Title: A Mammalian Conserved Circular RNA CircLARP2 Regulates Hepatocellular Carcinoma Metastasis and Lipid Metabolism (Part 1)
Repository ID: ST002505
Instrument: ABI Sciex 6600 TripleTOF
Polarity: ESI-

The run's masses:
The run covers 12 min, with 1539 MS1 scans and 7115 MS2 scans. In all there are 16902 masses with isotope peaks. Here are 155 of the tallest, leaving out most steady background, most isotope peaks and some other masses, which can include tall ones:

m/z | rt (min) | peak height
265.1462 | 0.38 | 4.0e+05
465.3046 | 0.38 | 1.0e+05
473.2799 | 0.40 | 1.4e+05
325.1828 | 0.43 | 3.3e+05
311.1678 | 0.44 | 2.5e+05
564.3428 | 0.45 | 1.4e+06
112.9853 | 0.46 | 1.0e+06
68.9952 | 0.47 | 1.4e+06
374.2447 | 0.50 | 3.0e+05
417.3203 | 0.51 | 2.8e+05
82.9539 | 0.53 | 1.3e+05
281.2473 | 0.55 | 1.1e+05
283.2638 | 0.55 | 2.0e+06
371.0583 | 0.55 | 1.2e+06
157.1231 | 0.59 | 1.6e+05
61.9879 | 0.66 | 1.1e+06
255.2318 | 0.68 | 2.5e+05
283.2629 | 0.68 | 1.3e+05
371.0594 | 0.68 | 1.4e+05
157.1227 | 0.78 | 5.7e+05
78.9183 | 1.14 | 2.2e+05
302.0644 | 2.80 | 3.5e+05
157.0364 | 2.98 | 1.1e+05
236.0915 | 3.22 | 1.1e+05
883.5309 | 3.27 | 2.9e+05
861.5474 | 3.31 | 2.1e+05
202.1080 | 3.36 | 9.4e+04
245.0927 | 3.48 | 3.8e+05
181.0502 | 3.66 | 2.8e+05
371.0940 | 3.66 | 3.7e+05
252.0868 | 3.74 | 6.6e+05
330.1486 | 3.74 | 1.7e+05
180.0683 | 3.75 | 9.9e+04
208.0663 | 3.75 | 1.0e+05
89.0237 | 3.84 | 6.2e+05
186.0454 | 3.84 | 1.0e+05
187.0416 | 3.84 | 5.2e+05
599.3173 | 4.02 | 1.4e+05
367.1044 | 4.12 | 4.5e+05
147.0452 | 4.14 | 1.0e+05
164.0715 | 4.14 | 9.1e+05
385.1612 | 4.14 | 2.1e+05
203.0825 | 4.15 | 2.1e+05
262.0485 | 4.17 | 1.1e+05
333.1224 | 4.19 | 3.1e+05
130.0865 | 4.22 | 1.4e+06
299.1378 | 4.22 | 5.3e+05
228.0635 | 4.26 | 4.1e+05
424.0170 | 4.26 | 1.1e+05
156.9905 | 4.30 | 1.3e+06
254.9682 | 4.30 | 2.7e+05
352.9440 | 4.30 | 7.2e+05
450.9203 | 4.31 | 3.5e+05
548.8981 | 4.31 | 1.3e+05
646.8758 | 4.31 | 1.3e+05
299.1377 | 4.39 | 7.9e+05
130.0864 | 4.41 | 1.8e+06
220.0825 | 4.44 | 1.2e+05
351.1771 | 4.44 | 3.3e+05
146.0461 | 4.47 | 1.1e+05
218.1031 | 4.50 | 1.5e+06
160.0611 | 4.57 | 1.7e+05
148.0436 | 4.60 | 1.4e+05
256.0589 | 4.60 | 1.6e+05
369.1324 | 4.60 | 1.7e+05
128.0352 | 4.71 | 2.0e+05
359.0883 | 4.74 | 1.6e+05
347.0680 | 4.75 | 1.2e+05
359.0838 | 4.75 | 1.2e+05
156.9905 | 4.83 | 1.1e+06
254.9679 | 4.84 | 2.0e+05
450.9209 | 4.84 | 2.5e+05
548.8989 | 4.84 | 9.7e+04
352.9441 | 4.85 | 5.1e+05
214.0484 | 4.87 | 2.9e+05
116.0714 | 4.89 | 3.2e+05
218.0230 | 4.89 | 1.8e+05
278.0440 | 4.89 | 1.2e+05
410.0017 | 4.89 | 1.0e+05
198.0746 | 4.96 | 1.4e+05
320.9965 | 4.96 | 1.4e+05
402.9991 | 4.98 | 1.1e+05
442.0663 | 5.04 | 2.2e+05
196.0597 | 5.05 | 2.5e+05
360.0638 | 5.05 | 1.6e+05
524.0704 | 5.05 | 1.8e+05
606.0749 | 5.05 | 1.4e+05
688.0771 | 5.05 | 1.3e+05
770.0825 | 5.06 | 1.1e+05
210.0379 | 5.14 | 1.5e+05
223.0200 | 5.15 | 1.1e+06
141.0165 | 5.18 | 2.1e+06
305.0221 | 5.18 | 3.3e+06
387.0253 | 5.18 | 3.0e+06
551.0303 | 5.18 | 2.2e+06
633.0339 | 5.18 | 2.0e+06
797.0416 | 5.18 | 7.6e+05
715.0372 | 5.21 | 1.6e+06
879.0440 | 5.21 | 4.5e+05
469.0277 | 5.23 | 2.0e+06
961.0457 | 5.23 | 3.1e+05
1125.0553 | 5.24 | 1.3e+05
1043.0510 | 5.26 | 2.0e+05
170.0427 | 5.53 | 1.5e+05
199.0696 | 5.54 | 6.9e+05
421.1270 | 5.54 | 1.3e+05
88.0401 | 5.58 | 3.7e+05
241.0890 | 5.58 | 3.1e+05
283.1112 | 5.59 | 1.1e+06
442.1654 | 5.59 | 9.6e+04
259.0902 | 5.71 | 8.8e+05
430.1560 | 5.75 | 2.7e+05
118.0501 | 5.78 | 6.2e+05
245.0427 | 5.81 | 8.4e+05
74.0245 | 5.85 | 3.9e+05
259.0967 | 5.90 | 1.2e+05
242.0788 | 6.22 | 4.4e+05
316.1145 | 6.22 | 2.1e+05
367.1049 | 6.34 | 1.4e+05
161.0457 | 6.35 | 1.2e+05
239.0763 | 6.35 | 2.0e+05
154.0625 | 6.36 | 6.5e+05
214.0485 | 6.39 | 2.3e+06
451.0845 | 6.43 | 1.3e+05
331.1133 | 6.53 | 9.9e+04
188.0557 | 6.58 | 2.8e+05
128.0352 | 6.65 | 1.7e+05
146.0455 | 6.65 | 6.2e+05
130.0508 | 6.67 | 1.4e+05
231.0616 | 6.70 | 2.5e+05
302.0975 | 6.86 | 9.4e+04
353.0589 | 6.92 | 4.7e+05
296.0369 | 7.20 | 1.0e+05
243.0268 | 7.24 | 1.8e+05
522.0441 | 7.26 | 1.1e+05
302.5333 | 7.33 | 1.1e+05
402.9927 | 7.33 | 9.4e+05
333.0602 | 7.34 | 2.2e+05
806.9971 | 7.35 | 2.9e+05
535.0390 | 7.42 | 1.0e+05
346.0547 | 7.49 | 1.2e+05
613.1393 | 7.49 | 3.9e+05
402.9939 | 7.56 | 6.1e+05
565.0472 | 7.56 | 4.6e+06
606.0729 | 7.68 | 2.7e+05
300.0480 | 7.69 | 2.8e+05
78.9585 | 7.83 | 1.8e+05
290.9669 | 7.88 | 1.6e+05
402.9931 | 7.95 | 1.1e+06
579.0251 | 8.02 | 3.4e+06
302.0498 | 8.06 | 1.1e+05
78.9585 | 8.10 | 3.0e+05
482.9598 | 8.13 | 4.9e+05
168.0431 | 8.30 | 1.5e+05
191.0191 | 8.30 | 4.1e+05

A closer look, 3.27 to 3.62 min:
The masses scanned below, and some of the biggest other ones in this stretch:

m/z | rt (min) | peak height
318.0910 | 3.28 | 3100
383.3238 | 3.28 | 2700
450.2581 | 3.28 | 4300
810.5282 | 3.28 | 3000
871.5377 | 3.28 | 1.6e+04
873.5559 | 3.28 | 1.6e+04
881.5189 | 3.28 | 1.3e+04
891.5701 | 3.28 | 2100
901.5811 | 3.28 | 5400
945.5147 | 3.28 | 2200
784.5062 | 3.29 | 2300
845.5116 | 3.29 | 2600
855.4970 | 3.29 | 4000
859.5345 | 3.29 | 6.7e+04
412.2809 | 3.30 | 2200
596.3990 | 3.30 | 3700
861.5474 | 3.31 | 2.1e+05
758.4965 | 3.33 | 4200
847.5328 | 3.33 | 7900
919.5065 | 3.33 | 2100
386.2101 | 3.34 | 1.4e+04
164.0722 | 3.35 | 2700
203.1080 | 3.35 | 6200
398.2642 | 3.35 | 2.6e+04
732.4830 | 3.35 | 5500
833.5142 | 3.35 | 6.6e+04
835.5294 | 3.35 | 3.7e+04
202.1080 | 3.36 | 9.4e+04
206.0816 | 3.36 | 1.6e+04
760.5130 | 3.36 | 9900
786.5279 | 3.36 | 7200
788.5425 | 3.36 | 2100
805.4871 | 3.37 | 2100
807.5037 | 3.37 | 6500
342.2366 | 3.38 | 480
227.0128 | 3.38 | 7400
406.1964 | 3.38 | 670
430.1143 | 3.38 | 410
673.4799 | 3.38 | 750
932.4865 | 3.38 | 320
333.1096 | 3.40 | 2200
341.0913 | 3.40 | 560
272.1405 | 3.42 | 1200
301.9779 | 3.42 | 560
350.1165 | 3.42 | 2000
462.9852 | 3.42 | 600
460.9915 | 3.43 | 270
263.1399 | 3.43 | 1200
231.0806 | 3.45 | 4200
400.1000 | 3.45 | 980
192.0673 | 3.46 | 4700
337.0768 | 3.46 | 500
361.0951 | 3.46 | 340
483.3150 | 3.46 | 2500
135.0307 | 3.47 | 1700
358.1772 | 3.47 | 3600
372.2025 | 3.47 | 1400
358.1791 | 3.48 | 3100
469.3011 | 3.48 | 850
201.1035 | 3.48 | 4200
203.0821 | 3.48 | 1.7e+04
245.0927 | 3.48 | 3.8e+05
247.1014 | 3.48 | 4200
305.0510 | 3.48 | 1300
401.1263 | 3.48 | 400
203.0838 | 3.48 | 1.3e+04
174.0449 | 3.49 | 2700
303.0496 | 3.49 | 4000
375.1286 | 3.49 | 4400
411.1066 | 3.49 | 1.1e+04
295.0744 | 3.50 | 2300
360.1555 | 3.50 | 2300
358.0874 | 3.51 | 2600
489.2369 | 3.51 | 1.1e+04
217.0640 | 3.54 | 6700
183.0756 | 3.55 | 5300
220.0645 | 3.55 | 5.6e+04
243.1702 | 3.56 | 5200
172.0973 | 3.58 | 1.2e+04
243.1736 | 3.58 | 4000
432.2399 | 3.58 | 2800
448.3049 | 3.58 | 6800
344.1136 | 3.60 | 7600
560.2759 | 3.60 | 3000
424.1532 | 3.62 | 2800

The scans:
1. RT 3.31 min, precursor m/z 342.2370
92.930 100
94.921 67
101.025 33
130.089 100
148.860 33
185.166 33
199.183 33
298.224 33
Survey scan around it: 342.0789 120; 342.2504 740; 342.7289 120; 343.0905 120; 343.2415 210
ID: Tentative composition C17H32N3O4-. A better scan would help confirm this. Some main peaks are unassigned, so the spectrum may be mixed.

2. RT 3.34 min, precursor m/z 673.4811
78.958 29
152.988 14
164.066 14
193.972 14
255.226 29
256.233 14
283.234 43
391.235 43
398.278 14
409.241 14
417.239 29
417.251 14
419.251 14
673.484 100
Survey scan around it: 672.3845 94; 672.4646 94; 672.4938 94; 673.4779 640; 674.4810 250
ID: Tentative composition C37H70O8P-.

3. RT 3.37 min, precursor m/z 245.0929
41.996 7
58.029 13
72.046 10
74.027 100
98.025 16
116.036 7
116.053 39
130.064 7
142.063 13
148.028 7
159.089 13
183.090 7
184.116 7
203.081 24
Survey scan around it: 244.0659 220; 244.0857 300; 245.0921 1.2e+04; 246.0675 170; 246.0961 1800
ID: [M-H]- of C13H14N2O3: N-Acetyltryptophan, CC(=O)NC(Cc1c[nH]c2ccccc12)C(=O)O. Some main peaks are unassigned, so the spectrum may be mixed.

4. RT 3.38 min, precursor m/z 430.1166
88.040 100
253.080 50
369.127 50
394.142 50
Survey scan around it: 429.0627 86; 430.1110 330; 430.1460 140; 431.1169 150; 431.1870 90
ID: Tentative composition C21H21ClN3O5-. Confidence 0.76.
Peak assignments: 394.142 C21H20N3O5- (HCl lost); 253.080 C17H14Cl- (C4H7N3O5 lost); 88.040 C3H6NO2-

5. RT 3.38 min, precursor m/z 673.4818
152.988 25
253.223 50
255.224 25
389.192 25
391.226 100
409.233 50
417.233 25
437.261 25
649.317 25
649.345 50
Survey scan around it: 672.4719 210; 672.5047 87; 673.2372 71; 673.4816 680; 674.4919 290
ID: The ion is C37H70O8P-.

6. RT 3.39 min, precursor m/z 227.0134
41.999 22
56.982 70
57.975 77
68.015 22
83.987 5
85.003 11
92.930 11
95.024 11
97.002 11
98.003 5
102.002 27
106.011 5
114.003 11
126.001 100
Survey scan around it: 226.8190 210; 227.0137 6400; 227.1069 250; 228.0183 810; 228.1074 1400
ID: Ion C8H7N2O4S-, likely [M-H]- of C8H8N2O4S; structure open. Confidence 0.93.
Peak assignments: 126.001 C5H4NOS- (C3H3NO3 lost); 102.002 C3H4NOS- (C5H3NO3 lost); 95.024 C4H3N2O- (C4H4O3S lost); 68.015 C3H2NO- (C5H5NO3S lost); 57.975 CNS- (C7H7NO4 lost); 41.999 CNO- (C7H7NO3S lost)

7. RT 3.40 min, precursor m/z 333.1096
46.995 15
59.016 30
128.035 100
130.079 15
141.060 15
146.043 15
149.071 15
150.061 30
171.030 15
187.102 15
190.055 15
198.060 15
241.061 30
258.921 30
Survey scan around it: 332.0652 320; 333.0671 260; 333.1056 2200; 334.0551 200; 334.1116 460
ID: Tentative composition C16H17N2O6-. Confidence 0.67.
Structure candidates for C16H18N2O6 [M-H]-, most likely first: CC(=O)NC(=Cc1ccccc1)C(=O)NC(CCC(=O)O)C(=O)O 0.44; other 0.56
Peak assignments: 241.061 C13H9N2O3- (C3H8O3 lost); 171.030 C7H7O5- (C9H10N2O lost); 149.071 C8H9N2O- (C8H8O5 lost); 128.035 C5H6NO3-

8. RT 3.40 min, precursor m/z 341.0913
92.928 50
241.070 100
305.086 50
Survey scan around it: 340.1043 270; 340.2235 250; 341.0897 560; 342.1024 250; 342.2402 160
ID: Tentative composition C15H18ClN2O5-. This ion alone may not settle the call.

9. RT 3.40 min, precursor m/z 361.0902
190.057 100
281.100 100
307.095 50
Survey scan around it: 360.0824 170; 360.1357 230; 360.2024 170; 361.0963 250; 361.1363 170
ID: Tentative composition C18H17O8-. This ion alone may not settle the call. Some main peaks are unassigned, so the spectrum may be mixed.

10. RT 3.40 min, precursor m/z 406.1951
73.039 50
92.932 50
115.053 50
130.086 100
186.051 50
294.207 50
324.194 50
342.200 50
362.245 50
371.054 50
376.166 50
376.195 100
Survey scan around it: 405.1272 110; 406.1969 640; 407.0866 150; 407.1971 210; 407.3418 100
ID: Tentative composition C20H28N3O6-. A better scan would help confirm this.

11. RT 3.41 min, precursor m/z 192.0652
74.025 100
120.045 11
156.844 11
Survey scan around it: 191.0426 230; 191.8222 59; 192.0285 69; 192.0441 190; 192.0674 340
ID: Tentative composition C10H10NO3-. A better scan would help confirm this. Confidence 0.89. The spectrum may be mixed.
Peak assignments: 120.045 C7H6NO- (C3H4O2 lost); 74.025 C2H4NO2- (C8H6O lost)

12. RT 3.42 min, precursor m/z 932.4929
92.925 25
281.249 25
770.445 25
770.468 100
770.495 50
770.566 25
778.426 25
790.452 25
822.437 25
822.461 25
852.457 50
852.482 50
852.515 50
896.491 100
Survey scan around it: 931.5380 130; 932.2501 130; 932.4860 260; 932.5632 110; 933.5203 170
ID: No confident match or formula. The spectrum may be mixed.

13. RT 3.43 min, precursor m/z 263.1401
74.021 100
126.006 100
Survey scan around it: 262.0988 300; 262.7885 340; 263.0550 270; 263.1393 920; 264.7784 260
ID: Ion C14H19N2O3-, likely [M-H]- of C14H20N2O3; structure open. A better scan would help confirm this. Confidence 0.79.
Structure candidates for C14H20N2O3 [M-H]-, most likely first: Valylphenylalanine, CC(C)C(N)C(=O)NC(Cc1ccccc1)C(=O)O 0.13; other 0.87

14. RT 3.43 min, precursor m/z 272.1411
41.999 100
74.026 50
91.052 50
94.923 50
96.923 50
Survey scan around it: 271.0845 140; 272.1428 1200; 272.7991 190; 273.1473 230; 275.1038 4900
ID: Tentative composition C15H18N3O2-. Confidence 0.54.
Structure candidates for C15H19N3O2 [M-H]-, most likely first: Mavacamten, CC(Nc1cc(=O)n(C(C)C)c(=O)[nH]1)c1ccccc1 0.30; other 0.70
Peak assignments: 91.052 C2H7N2O2- (C13H11N lost); 74.026 C2H4NO2- (C13H14N2 lost); 41.999 CNO-

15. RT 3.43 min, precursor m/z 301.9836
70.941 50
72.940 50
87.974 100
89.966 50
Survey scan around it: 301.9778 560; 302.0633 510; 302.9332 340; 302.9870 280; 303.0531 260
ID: Reads as inorganic or metal-containing ion. Confidence 0.80.

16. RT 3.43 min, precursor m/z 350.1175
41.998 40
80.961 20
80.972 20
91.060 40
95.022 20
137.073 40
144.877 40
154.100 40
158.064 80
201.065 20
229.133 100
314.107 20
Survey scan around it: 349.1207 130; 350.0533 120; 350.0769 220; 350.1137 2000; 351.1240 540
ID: Candidate ion formulas, none certain: C16H20N3O4S-, score 0.62. The first would be C16H21N3O4S as [M-H]-. Assuming C16H20N3O4S-: assigned ions: 229.133 C14H17N2O-, 158.064 C7H12NOS-, 137.073 C7H9N2O-, 91.060 C4H11S-, 41.998 CNO-.

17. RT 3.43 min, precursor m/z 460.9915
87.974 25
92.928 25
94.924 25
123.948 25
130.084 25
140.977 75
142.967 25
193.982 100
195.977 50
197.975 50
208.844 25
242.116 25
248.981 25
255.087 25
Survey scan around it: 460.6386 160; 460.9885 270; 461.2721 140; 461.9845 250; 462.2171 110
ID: Reads as inorganic or metal-containing ion. Confidence 0.65. The spectrum may be mixed.

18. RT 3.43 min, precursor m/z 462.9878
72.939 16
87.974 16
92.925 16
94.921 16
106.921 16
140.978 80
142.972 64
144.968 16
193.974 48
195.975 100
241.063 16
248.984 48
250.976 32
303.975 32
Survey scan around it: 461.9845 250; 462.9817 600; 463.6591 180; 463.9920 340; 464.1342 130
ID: Reads as inorganic or metal-containing ion. Confidence 0.65.

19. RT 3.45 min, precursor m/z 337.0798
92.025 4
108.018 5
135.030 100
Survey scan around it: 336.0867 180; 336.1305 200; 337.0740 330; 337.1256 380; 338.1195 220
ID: Candidate ion formulas, none certain: C13H13N4O7-, score 0.30.

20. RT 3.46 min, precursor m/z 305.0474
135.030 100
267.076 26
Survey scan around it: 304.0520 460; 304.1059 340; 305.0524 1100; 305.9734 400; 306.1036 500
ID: [M+Cl]- of C10H12N4O5; best candidate, uncertain: Inosine, O=c1nc[nH]c2c1ncn2C1OC(CO)C(O)C1O. The selected precursor is its M+2 isotope peak. Confidence 0.59.

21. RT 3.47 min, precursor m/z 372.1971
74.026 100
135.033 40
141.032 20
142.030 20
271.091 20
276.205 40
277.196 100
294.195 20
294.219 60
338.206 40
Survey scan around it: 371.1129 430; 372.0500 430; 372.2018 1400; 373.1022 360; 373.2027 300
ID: Candidate ion formulas, none certain: C17H30N3O4S-, score 0.09. By mass alone: 74.026 C2H4NO2-. Commonly read as 74.026 (glycinate), though other structures fit.

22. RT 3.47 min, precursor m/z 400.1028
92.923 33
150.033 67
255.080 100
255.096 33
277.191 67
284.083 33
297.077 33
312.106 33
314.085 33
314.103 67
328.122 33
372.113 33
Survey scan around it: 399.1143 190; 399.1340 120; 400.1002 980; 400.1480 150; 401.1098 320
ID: Tentative composition C20H18NO8-. A better scan would help confirm this. Confidence 0.81.
Structure candidates for C20H19NO8 [M-H]-, most likely first: CC(=O)c1c(O)c(C)c(O)c2c1OC1=CC(=O)C(=C(C)NCC(=O)O)C(=O)C12C 0.14; other 0.86
Peak assignments: 328.122 C18H18NO5- (C2O3 lost); 314.103 C17H16NO5- (C3H2O3 lost); 297.077 C17H13O5- (C3H5NO3 lost); 255.080 C19H11O-

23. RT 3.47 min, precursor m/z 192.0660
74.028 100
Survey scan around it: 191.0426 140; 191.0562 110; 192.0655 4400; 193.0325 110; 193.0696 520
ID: Tentative composition C10H10NO3-. Possibly formed in the source. Some main peaks are unassigned, so the spectrum may be mixed.

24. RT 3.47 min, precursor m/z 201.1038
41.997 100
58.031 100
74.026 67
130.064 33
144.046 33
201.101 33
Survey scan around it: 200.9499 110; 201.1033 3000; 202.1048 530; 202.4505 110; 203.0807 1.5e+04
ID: Tentative composition C12H13N2O-. A better scan would help confirm this. Some main peaks are unassigned, so the spectrum may be mixed.

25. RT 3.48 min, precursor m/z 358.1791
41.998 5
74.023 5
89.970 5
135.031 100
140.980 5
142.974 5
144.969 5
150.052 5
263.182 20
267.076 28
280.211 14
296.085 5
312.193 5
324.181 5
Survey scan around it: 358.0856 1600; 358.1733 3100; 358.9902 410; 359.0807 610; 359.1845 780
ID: Candidate ion formulas, none certain: C17H29NO5P-, score 0.51. The first would be C17H30NO5P as [M-H]-. Assuming C17H29NO5P-: peaks explained: 144.969 C4H2O4P-, 41.998 CNO-.

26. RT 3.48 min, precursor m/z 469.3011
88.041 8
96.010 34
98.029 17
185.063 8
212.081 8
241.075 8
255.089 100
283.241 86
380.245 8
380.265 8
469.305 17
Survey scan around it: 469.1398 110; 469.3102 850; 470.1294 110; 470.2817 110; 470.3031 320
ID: By mass alone: 96.010 C4H2NO2-, 88.041 C3H6NO2-.

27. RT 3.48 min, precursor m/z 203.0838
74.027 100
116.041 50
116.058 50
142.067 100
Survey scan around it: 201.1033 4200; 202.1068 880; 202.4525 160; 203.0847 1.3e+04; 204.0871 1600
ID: The ion is C11H11N2O2-. A better scan would help confirm this. Some main peaks are unassigned, so the spectrum may be mixed.

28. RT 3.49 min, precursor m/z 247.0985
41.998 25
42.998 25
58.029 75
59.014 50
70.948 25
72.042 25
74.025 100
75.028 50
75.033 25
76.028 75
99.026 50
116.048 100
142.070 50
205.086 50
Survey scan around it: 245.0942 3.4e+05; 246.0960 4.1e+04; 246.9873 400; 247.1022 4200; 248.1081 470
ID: By mass alone: 74.025 C2H4NO2-, 59.014 C2H3O2-. Commonly read as 74.025 (glycinate), though other structures fit.

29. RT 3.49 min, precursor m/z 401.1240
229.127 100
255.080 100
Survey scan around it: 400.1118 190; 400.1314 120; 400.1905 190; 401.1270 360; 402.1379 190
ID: Tentative composition C21H21O8-. This ion alone may not settle the call. Confidence 0.75.
Peak assignments: 255.080 C19H11O-

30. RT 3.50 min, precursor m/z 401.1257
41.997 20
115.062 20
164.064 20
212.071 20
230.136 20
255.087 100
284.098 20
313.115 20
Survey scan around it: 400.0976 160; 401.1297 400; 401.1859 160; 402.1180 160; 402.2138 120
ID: Tentative composition C21H21O8-. This ion alone may not settle the call. Confidence 0.70.
Peak assignments: 255.087 C12H15O6- (C9H6O2 lost)

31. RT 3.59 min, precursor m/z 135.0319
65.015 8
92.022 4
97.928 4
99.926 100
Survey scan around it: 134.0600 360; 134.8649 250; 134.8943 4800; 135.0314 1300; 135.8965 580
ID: Ion C5H3N4O-, likely [M-H]- of C5H4N4O; structure open. Some main peaks are unassigned, so the spectrum may be mixed. The spectrum may be mixed.

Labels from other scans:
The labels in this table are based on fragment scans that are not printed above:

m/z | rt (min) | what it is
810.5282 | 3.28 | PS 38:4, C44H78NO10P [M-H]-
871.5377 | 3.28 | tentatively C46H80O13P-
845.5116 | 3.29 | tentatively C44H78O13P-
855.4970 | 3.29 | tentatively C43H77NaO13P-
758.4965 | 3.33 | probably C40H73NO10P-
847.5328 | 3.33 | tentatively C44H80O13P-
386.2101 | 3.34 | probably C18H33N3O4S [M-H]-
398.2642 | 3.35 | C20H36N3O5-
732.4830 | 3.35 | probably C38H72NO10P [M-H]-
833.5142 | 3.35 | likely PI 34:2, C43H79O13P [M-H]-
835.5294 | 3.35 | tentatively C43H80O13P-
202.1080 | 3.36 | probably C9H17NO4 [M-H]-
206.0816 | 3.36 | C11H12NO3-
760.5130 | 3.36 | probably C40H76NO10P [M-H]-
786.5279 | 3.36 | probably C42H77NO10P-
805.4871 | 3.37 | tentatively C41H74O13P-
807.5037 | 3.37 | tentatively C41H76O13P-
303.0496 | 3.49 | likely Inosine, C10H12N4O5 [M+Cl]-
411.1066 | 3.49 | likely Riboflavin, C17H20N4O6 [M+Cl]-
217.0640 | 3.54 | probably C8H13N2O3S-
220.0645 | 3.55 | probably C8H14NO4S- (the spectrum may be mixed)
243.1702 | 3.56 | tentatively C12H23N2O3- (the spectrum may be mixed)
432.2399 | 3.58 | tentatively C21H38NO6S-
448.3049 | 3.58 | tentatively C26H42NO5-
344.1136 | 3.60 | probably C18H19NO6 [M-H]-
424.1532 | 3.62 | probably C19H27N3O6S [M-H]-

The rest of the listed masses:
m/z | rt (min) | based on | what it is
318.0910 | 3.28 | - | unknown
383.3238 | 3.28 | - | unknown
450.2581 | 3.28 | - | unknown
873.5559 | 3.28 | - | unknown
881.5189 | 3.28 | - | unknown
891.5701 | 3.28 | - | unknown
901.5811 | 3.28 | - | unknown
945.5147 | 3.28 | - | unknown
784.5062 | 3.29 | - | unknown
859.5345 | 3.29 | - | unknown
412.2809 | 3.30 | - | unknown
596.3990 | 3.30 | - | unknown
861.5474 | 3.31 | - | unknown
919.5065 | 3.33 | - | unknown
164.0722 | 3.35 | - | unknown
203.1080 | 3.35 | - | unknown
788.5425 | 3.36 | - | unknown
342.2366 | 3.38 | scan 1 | tentatively C17H32N3O4- (the spectrum may be mixed)
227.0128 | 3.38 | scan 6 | probably C8H8N2O4S [M-H]-
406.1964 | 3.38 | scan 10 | tentatively C20H28N3O6-
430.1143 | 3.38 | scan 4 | tentatively C21H21ClN3O5-
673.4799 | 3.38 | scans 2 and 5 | tentatively C37H70O8P-
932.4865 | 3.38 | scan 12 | unknown
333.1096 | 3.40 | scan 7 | tentatively C16H17N2O6-
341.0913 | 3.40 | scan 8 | tentatively C15H18ClN2O5-
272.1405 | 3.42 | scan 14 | tentatively C15H18N3O2-
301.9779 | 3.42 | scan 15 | probably an inorganic or metal-containing ion
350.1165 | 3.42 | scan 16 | unknown
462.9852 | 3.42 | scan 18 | probably an inorganic or metal-containing ion
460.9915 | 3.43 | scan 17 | probably an inorganic or metal-containing ion
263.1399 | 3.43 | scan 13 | probably C14H20N2O3 [M-H]-
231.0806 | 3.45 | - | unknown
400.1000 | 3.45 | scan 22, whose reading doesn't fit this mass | unknown
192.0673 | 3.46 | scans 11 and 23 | tentatively C10H10NO3- (the spectrum may be mixed)
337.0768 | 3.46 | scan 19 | unknown
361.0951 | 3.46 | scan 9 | tentatively C18H17O8- (the spectrum may be mixed)
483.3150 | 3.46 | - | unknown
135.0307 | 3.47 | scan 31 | probably C5H4N4O [M-H]- (the spectrum may be mixed)
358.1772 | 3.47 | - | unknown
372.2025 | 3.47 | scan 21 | unknown
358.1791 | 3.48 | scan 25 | unknown
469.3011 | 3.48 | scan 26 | unknown
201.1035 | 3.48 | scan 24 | tentatively C12H13N2O- (the spectrum may be mixed)
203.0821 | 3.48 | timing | probably an in-source fragment of the molecule that gives 245.0927 (likely N-Acetyltryptophan)
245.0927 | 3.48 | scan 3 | likely N-Acetyltryptophan, C13H14N2O3 [M-H]- (the spectrum may be mixed)
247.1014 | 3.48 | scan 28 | unknown
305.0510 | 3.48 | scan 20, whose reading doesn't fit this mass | unknown
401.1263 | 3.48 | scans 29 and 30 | tentatively C21H21O8-
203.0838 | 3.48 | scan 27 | probably C11H11N2O2- (the spectrum may be mixed)
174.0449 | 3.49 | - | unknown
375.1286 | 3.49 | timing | probably [M-H]- of the molecule that gives 411.1066 (likely Riboflavin)
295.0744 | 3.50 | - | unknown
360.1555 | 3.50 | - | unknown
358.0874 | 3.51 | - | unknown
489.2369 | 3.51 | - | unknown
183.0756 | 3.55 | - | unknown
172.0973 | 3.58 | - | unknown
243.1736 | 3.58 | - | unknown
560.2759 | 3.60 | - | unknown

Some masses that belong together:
- At 3.48 min, 2 masses probably come from one molecule, likely N-Acetyltryptophan (C13H14N2O3): 245.0927 [M-H]- and 203.0821 fragment.
- At 3.49 min, 2 masses probably come from one molecule, likely Riboflavin (C17H20N4O6): 411.1066 [M+Cl]- and 375.1286 [M-H]-.